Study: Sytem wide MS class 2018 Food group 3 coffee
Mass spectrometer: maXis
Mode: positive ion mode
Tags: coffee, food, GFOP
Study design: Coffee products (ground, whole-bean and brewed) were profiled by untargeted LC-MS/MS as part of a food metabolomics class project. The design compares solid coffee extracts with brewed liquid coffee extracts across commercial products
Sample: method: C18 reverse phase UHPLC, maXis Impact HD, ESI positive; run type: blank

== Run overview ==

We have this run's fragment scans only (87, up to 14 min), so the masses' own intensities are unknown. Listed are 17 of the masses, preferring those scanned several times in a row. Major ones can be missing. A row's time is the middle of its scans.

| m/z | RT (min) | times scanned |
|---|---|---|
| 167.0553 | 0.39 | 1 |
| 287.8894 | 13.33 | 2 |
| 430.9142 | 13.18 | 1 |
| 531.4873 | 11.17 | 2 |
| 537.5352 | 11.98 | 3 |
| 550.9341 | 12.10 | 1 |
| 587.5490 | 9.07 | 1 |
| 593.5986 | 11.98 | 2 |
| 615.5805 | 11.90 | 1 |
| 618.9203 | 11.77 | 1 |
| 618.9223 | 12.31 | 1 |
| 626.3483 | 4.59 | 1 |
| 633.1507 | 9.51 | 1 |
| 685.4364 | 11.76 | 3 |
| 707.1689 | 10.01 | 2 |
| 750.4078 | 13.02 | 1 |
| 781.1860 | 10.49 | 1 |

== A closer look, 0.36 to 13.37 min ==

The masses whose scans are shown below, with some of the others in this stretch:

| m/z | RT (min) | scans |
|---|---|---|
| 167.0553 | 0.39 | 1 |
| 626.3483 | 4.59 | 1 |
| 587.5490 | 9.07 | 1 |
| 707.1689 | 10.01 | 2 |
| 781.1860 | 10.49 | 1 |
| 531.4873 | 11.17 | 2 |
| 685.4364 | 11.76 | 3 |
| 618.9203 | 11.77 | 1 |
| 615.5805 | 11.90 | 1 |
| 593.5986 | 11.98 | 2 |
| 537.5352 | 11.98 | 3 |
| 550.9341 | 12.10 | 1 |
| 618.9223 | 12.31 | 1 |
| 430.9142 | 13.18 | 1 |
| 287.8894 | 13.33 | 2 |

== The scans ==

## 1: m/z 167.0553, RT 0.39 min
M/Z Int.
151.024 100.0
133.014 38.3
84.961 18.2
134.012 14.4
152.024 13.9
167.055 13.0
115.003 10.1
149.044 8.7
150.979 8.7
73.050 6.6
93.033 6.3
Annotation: Ion formula probably C5H11O6+. This spectrum alone may not be enough to confirm it. (p = 0.66).
Chance of each structure for C5H10O6 [M+H]+: Xylonic acid, O=C(O)C(O)C(O)C(O)CO (22%); Xylan,Birch, OC1OC(O)C(O)C(O)C1O (3%); none of these (75%)
Peak formulas, by exact mass: 167.055 = precursor; 151.024 = C4H7O6+ (loss of CH4); 149.044 = C5H9O5+ (loss of H2O); 133.014 = C4H5O5+; 115.003 = C4H3O4+

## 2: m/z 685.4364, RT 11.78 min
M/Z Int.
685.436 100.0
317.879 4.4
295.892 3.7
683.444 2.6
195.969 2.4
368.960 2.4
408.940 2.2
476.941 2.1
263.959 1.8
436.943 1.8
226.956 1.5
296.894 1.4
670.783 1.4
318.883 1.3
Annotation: The ion is C42H63NaO4P+. This ion alone may not settle the call.

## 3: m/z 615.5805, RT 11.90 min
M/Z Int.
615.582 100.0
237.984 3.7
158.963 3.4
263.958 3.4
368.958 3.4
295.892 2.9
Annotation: The ion is C38H76N2NaO2+. This ion alone may not settle the call.

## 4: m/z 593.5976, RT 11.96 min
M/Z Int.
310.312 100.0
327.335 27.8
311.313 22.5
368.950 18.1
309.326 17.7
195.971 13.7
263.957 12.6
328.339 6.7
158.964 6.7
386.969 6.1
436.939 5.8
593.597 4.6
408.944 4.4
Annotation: Likely CCCCCCCCCCCCCCCCCC(=O)NCCNC(=O)CCCCCCCCCCCCCCCCC or a close isomer (C38H76N2O2, [M+H]+). (p = 0.74).
Peak formulas, by exact mass: 593.597 = precursor; 327.335 = C20H43N2O+; 310.312 = C20H40NO+; 309.326 = C20H41N2+

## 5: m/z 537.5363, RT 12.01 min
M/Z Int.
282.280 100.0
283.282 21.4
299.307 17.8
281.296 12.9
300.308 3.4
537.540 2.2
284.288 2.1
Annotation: Tentatively N-[2-(hexadecanoylamino)ethyl]hexadecanamide, CCCCCCCCCCCCCCCC(=O)NCCNC(=O)CCCCCCCCCCCCCCC or a related isomer (C34H68N2O2, [M+H]+). (p = 0.68). Likely class: Fatty Acyls.
Peak formulas, by exact mass: 537.540 = precursor; 299.307 = C18H39N2O+; 282.280 = C18H36NO+; 281.296 = C18H37N2+

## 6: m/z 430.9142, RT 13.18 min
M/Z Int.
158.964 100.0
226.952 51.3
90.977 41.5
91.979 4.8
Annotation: Likely salt cluster ion. (p = 0.80)

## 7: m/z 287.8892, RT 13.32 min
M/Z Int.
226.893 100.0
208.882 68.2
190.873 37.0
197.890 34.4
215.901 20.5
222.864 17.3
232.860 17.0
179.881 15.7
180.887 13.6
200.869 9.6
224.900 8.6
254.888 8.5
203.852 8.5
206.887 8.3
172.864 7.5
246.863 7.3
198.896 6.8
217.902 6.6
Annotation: Likely inorganic or metal-containing ion. (p = 0.80)

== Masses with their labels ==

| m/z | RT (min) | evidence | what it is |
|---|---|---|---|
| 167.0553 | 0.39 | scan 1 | tentatively C5H11O6+ |
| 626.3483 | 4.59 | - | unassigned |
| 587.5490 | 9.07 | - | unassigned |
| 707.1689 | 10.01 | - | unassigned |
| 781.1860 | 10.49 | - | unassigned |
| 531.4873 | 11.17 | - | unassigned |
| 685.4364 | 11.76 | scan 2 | probably C42H63NaO4P+ |
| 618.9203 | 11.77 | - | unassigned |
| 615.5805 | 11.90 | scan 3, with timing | probably [M+Na]+ of the molecule that gives 593.5986 (C38H76N2O2), usually a lab contaminant |
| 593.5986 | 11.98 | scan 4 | likely CCCCCCCCCCCCCCCCCC(=O)NCCNC(=O)CCCCCCCCCCCCCCCCC or an isomer, C38H76N2O2 [M+H]+, usually a lab contaminant |
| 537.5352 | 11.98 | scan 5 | tentatively N-[2-(hexadecanoylamino)ethyl]hexadecanamide or an isomer, C34H68N2O2 [M+H]+, usually a lab contaminant |
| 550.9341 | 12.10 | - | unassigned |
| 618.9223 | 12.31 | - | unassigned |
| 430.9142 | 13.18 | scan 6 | probably a salt cluster ion |
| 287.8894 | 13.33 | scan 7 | probably an inorganic or metal-containing ion |

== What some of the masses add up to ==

- At 11.98 min, 2 masses probably come from one molecule, likely CCCCCCCCCCCCCCCCCC(=O)NCCNC(=O)CCCCCCCCCCCCCCCCC or an isomer (C38H76N2O2), usually a lab contaminant: 593.5986 [M+H]+ and 615.5805 [M+Na]+.